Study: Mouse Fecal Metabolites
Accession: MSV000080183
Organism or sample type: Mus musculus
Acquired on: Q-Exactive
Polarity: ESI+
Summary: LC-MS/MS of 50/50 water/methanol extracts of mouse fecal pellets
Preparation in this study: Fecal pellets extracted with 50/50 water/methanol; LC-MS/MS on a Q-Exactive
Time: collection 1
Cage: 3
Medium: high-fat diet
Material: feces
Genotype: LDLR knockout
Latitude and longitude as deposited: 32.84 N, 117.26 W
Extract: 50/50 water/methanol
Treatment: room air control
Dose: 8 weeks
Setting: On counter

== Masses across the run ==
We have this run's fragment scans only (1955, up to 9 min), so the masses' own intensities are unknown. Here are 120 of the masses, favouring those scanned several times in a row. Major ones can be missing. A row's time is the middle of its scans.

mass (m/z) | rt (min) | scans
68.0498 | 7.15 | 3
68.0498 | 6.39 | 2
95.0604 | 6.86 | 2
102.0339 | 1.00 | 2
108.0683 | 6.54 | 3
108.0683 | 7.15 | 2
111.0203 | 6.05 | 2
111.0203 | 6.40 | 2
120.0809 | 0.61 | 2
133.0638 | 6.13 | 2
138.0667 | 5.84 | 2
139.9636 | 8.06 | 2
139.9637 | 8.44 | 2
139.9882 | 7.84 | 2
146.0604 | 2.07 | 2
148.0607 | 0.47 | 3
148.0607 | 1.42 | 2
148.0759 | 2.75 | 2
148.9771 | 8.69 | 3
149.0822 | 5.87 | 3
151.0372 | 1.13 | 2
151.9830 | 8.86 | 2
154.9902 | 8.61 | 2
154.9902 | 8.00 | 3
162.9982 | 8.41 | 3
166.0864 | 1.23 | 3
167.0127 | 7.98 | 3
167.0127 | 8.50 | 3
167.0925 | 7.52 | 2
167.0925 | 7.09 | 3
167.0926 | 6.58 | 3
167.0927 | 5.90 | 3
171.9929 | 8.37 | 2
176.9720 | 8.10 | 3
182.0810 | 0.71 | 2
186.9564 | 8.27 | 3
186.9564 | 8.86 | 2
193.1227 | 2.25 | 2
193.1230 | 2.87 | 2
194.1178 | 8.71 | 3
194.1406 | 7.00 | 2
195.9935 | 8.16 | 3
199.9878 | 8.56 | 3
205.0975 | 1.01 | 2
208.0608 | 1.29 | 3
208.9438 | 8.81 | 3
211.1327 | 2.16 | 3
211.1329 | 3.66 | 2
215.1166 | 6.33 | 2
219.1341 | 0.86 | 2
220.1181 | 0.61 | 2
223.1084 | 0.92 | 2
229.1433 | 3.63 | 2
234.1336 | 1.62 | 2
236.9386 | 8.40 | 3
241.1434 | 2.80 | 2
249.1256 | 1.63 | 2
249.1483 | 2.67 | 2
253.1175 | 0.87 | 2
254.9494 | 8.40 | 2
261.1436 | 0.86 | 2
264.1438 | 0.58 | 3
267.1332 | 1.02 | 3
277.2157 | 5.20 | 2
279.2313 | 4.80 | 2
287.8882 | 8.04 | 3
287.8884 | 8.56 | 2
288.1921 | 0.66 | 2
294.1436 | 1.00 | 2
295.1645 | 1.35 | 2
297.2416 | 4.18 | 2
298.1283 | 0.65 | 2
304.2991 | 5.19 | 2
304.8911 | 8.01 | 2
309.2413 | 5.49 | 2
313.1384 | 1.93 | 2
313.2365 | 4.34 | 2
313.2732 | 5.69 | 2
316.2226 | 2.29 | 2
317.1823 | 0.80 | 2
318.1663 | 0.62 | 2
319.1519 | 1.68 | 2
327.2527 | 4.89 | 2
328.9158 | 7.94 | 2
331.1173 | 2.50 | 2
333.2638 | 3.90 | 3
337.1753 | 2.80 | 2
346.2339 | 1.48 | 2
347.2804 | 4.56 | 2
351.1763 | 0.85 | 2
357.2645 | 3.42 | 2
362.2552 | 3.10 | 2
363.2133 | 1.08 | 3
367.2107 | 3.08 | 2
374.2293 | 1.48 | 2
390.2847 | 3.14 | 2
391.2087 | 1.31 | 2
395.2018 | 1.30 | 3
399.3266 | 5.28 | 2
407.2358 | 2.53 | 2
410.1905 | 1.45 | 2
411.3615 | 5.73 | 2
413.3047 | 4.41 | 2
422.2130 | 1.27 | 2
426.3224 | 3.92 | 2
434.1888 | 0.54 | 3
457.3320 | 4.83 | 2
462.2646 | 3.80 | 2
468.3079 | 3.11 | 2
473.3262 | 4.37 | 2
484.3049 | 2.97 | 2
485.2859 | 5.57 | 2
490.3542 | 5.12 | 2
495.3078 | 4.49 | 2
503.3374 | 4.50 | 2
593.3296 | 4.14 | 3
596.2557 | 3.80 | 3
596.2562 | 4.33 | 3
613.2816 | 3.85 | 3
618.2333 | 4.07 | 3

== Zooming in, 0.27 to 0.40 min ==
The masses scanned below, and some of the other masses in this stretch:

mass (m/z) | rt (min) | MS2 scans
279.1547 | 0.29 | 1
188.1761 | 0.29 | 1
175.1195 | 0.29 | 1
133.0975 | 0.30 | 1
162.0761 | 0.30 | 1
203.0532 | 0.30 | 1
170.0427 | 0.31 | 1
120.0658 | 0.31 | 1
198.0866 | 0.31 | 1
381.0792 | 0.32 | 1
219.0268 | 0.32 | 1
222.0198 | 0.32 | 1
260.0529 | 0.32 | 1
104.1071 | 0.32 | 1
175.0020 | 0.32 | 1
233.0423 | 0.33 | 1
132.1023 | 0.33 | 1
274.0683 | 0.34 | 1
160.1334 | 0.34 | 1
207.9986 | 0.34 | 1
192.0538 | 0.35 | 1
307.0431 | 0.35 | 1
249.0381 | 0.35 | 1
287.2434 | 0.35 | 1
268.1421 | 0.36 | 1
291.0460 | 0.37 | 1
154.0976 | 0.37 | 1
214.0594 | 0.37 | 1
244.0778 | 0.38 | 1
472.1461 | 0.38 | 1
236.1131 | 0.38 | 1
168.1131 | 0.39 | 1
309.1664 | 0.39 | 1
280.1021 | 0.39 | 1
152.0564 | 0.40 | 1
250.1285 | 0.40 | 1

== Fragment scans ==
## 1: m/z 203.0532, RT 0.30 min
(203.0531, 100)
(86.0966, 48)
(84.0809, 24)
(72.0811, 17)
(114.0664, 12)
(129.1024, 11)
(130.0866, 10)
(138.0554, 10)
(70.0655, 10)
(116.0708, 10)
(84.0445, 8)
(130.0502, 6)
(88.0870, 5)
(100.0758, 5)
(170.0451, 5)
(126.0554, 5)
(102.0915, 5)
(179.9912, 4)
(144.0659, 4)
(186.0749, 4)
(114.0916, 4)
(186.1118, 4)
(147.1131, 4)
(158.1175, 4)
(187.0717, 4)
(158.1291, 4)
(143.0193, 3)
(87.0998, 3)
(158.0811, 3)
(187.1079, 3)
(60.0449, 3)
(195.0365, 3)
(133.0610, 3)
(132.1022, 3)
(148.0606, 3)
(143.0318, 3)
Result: Small ions: 130.0502 C5H8NO3+, 84.0445 C4H6NO+, 60.0449 C2H6NO+. Possible markers: 84.0445 (glutamate or glutamine fragment). No formula scored well. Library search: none.

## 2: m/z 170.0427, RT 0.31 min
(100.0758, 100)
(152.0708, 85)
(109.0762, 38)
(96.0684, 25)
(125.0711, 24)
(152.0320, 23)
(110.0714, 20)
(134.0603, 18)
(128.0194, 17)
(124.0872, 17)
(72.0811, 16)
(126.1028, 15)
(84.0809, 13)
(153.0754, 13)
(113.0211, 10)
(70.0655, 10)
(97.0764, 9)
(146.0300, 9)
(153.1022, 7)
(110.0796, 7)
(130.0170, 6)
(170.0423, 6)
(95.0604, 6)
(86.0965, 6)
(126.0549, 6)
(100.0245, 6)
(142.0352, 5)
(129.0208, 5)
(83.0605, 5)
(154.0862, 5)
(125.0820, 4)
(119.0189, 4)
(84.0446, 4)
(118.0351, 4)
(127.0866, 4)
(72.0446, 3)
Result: Tentative composition C5H9NNaO4+. A better scan would help confirm this. Some main peaks are unassigned, so the spectrum may be mixed.

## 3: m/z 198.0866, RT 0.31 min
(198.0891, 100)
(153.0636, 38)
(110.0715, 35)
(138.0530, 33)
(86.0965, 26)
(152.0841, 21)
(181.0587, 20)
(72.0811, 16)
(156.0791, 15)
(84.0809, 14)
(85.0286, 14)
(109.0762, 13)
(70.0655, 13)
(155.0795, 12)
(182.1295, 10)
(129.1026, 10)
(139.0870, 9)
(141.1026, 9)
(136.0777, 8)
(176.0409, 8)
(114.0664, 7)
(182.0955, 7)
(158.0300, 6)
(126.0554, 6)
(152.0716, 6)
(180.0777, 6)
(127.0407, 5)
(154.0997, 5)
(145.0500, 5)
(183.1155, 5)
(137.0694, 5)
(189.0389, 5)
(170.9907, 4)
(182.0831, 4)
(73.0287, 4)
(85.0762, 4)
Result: Small ions: 109.0762 C6H9N2+, 85.0762 C4H9N2+, 85.0286 C4H5O2+, 84.0809 C5H10N+, 73.0287 C3H5O2+, 72.0811 C4H10N+, 70.0655 C4H8N+. Possible markers: 84.0809 (lysine or pipecolate immonium), 70.0655 (proline immonium). No formula scored well. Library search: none.

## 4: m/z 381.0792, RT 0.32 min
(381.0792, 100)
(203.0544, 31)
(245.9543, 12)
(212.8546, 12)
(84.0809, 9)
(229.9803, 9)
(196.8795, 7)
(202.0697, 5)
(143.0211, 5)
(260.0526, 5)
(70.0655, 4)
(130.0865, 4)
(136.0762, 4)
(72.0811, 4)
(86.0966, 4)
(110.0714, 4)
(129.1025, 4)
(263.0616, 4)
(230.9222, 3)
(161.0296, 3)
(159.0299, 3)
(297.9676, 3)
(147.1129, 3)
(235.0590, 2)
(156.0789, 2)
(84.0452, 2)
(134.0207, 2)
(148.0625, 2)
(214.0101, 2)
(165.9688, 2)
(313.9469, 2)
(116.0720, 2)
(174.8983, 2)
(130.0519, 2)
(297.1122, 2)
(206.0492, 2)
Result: Small ions: 116.0720 C5H10NO2+, 86.0966 C5H12N+, 84.0809 C5H10N+, 84.0452 C4H6NO+, 72.0811 C4H10N+, 70.0655 C4H8N+. Possible markers: 84.0809 (lysine or pipecolate immonium). No formula scored well. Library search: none.

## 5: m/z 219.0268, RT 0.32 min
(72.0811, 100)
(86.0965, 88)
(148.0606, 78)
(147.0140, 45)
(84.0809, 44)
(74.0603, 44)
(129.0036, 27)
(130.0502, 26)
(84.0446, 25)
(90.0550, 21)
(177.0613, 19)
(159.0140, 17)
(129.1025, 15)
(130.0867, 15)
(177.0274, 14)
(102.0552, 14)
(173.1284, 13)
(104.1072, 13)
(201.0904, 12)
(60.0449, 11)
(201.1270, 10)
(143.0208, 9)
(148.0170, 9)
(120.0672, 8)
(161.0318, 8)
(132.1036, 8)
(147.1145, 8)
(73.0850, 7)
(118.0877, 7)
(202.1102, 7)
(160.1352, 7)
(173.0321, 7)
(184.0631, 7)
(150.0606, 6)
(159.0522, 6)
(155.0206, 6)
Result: Small ions: 130.0502 C5H8NO3+, 102.0552 C4H8NO2+, 90.0550 C3H8NO2+, 84.0446 C4H6NO+, 74.0603 C3H8NO+, 60.0449 C2H6NO+. Possible markers: 84.0446 (glutamate or glutamine fragment). No formula scored well. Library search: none.

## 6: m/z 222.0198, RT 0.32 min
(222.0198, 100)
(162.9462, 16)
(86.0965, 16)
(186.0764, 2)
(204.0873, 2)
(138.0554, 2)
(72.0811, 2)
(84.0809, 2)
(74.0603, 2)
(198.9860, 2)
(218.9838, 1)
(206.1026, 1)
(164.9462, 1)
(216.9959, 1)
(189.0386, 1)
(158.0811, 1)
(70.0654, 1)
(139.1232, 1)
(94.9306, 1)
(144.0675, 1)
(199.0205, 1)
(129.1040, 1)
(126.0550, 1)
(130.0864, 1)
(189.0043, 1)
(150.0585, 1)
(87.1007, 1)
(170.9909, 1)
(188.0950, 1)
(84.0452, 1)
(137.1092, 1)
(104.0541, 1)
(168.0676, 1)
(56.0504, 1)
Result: Tentative composition C5H13KNO4S+. Confidence 0.60.
Peak formulas, by exact mass: 70.0654: C4H8N+; 72.0811: C4H10N+; 74.0603: C3H8NO+; 84.0809: C5H10N+; 86.0965: C5H12N+; 162.9462: C2H4KO4S+ loss of C3H9N; 222.0198: C5H13KNO4S+ (precursor)
Ranked candidates for C5H13NO4S [M+K]+: 0.47 choline sulfate, C[N+](C)(C)CCOS(=O)(=O)[O-]; 0.53 not listed

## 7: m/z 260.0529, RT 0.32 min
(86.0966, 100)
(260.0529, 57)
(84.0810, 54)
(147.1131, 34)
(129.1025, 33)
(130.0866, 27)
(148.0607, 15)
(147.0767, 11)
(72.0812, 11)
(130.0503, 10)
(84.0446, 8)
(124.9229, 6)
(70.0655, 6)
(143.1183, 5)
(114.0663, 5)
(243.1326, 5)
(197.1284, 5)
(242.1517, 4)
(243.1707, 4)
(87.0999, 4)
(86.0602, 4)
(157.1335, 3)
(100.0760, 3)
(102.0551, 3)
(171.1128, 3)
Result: C8H15KNO6+; most likely C8H15NO6 as [M+K]+. No structure assigned. Another ion of the same compound would help confirm this. Confidence 0.75.
Peak formulas, by exact mass: 70.0655: C4H8N+; 72.0812: C4H10N+; 84.0446: C4H6NO+; 84.0810: C5H10N+; 86.0966: C5H12N+; 130.0503: C5H8NO3+; 130.0866: C6H12NO2+; 148.0607: C5H10NO4+; 260.0529: C8H15KNO6+ (precursor)

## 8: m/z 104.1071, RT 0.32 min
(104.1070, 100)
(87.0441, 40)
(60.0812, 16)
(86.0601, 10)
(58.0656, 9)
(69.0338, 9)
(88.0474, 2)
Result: Ion formula C5H14NO+; adduct and structure open.

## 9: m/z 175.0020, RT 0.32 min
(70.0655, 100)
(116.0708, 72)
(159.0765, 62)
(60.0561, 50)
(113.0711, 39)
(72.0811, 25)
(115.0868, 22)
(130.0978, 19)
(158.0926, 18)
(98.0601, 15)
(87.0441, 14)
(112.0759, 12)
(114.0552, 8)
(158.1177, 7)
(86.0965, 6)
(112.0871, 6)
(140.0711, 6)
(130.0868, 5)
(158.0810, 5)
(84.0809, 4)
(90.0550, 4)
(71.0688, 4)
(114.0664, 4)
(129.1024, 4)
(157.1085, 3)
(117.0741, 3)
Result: No formula scored well. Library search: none.

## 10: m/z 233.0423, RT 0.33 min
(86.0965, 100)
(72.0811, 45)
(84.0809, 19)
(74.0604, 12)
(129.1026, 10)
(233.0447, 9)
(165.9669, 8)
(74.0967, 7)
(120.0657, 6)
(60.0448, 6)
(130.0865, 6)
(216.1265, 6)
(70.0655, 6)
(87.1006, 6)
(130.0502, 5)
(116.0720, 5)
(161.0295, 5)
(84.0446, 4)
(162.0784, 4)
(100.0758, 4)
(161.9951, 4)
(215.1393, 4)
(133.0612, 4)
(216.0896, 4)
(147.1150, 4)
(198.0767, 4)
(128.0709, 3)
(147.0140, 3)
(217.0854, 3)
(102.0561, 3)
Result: Small ions: 130.0502 C5H8NO3+, 84.0809 C5H10N+, 74.0604 C3H8NO+, 72.0811 C4H10N+, 70.0655 C4H8N+, 60.0448 C2H6NO+. Possible markers: 84.0809 (lysine or pipecolate immonium). No formula scored well. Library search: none.

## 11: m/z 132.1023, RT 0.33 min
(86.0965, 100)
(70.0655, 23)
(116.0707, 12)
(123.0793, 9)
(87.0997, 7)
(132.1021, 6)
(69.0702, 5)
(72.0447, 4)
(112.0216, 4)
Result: [M+H]+ of C6H13NO2; a weak lead is Leucine, CC(C)CC(N)C(=O)O or something close to it. Confidence 0.65. Class: Carboxylic acids and derivatives.
Peak formulas, by exact mass: 69.0702: C5H9+ loss of CH5NO2; 70.0655: C4H8N+ loss of C2H6O2; 72.0447: C3H6NO+ loss of C3H8O; 86.0965: C5H12N+ loss of CH2O2; 116.0707: C5H10NO2+ loss of CH4; 132.1021: C6H14NO2+ (precursor)

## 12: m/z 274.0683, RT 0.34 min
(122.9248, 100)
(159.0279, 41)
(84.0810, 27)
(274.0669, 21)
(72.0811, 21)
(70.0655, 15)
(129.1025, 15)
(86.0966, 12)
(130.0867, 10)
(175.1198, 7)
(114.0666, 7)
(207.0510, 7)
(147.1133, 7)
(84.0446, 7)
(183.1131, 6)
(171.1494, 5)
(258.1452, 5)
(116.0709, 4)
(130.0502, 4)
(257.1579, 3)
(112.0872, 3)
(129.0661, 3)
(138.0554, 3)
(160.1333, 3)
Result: C9H17KNO6+; most likely C9H17NO6 as [M+K]+. No structure assigned. Another ion of the same compound would help confirm this. Confidence 0.78.
Peak formulas, by exact mass: 70.0655: C4H8N+; 72.0811: C4H10N+; 84.0446: C4H6NO+; 84.0810: C5H10N+; 86.0966: C5H12N+; 116.0709: C5H10NO2+; 130.0867: C6H12NO2+; 159.0279: C6H7O5+; 274.0669: C9H17KNO6+ (precursor)

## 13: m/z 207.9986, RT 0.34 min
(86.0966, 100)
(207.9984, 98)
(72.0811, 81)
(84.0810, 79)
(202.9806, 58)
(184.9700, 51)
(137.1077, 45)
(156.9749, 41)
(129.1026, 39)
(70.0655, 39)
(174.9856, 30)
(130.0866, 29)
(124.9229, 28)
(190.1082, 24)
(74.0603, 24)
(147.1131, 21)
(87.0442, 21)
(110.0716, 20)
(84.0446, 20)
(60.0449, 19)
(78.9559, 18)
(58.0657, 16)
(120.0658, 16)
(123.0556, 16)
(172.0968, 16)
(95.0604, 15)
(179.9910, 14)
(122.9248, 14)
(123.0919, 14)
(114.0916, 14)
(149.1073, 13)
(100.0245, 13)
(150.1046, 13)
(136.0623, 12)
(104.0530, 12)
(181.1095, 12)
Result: Precursor loses C5H7NO3 to 78.9559. No formula scored well. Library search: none.

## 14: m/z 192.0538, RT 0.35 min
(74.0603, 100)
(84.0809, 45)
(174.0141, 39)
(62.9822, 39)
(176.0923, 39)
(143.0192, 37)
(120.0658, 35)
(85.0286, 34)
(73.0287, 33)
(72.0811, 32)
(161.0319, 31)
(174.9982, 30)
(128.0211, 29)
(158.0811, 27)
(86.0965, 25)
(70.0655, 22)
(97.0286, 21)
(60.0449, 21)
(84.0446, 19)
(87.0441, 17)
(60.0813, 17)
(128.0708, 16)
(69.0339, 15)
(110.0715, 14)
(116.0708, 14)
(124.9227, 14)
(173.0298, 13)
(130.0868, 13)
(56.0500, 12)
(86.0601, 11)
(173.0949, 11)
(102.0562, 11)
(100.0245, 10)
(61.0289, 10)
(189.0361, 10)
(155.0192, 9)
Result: Tentative composition C7H11KN3O+. Another ion of the same compound would help confirm this.

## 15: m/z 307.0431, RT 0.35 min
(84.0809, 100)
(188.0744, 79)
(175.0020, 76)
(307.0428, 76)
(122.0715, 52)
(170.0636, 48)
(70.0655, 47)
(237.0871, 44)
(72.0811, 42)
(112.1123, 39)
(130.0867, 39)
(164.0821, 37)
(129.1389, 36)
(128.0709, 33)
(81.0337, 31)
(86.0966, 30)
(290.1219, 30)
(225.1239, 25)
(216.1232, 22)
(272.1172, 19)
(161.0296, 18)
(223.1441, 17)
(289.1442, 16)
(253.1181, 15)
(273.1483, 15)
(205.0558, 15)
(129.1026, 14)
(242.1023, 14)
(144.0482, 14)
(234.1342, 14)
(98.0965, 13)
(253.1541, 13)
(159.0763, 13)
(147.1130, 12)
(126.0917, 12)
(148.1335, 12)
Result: Precursor loses C5H8O4 to 175.0020. Small ions: 98.0965 C6H12N+, 86.0966 C5H12N+, 84.0809 C5H10N+, 72.0811 C4H10N+, 70.0655 C4H8N+. Possible markers: 86.0966 (leucine or isoleucine immonium), 84.0809 (lysine or pipecolate immonium), 70.0655 (proline immonium). No formula scored well. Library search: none.

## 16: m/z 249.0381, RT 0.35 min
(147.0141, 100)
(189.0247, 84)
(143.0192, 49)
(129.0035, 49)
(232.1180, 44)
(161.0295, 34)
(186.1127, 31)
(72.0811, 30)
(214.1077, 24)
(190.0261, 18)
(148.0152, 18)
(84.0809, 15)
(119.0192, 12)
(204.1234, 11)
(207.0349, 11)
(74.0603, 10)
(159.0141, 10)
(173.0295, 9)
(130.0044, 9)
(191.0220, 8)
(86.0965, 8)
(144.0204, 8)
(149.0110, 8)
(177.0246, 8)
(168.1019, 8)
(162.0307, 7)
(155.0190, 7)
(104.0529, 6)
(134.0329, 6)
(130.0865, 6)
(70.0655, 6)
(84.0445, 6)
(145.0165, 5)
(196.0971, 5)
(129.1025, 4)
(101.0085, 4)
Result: Small ions: 84.0445 C4H6NO+, 74.0603 C3H8NO+, 72.0811 C4H10N+, 70.0655 C4H8N+. Formula candidates: C6H10N4O5P+, score 0.09. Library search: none.

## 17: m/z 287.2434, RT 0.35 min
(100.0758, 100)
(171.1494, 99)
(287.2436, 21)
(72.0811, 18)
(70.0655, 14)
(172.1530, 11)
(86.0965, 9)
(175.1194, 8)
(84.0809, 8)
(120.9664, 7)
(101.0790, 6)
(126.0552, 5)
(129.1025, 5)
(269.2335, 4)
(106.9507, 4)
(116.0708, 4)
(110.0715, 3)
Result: Likely N1,N12-Diacetylspermine, CC(=O)NCCCNCCCCNCCCNC(C)=O (C14H30N4O2, [M+H]+). Confidence 0.71. Class: Carboximidic acids and derivatives.
Peak formulas, by exact mass: 70.0655: C4H8N+; 72.0811: C4H10N+; 84.0809: C5H10N+; 86.0965: C5H12N+; 100.0758: C5H10NO+ from *CCCNC(C)=O; 126.0552: C6H8NO2+; 129.1025: C6H13N2O+ from *CNCCCNC(C)=O; 171.1494: C9H19N2O+ from *CCCCNCCCNC(C)=O; 175.1194: C6H15N4O2+; 269.2335: C14H29N4O+ loss of H2O; 287.2436: C14H31N4O2+ (precursor)
Ranked candidates for C14H30N4O2 [M+H]+: 0.71 N1,N12-Diacetylspermine, CC(=O)NCCCNCCCCNCCCNC(C)=O; 0.29 not listed

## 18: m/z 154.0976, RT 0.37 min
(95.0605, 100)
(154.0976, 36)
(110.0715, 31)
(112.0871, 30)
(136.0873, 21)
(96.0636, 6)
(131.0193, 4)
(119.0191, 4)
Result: Likely N-Acetylhistamine, CC(=O)NCCc1c[nH]cn1 (C7H11N3O, [M+H]+). Confidence 0.85.
Peak formulas, by exact mass: 95.0605: C5H7N2+ from *CCc1c[nH]cn1; 110.0715: C5H8N3+ loss of C2H4O; 112.0871: C5H10N3+ loss of C2H2O; 136.0873: C7H10N3+ loss of H2O; 154.0976: C7H12N3O+ (precursor)
Ranked candidates for C7H11N3O [M+H]+: 0.85 N-Acetylhistamine, CC(=O)NCCc1c[nH]cn1; 0.15 not listed

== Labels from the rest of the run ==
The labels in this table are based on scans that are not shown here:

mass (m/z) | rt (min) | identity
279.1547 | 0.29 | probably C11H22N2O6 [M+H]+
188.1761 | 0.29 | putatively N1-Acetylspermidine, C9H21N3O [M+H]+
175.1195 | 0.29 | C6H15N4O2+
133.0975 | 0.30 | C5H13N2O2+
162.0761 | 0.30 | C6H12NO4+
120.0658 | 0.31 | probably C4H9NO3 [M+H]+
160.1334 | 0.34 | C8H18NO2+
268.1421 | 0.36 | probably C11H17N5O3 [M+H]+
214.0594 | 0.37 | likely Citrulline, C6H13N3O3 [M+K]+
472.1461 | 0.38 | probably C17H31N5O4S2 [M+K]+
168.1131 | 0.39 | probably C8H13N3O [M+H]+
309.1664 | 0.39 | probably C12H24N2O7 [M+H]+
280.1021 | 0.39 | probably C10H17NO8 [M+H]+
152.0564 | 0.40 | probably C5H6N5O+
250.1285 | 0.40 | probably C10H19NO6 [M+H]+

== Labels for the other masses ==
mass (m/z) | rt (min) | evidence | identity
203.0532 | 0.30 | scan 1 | unknown
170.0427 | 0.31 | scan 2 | tentatively C5H9NNaO4+ (the spectrum may be mixed)
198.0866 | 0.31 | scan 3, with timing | probably [M+Na]+ of the molecule that gives 214.0594 (likely Citrulline)
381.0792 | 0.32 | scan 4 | unknown
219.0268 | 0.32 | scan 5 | unknown
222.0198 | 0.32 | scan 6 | tentatively C5H13KNO4S+
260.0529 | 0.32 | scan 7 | probably C8H15NO6 [M+K]+
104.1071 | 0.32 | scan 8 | probably C5H14NO+
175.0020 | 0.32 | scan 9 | unknown
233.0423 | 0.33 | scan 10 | unknown
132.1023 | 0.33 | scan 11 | tentatively Leucine or an isomer, C6H13NO2 [M+H]+
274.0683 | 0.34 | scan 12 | probably C9H17NO6 [M+K]+
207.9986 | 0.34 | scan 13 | unknown
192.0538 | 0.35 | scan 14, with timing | probably [M+K]+ of the molecule that gives 154.0976 (likely N-Acetylhistamine)
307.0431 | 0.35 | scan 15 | unknown
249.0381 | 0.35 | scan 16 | unknown
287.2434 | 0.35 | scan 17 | likely N1,N12-Diacetylspermine, C14H30N4O2 [M+H]+
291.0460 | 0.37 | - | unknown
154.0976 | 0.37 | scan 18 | likely N-Acetylhistamine, C7H11N3O [M+H]+
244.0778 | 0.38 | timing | probably [M+Na]+ of the molecule that gives 260.0529 (C8H15NO6)
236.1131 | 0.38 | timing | probably [M+H]+ of the molecule that gives 274.0683 (C9H17NO6)

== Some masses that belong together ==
- At 0.32 min, 2 masses probably come from one molecule, C8H15NO6: 260.0529 [M+K]+ and 244.0778 [M+Na]+.
- At 0.34 min, 2 masses probably come from one molecule, C9H17NO6: 274.0683 [M+K]+ and 236.1131 [M+H]+.
- At 0.37 min, 2 masses probably come from one molecule, likely N-Acetylhistamine (C7H11N3O): 154.0976 [M+H]+ and 192.0538 [M+K]+.
- At 0.37 min, 2 masses probably come from one molecule, likely Citrulline (C6H13N3O3): 214.0594 [M+K]+ and 198.0866 [M+Na]+.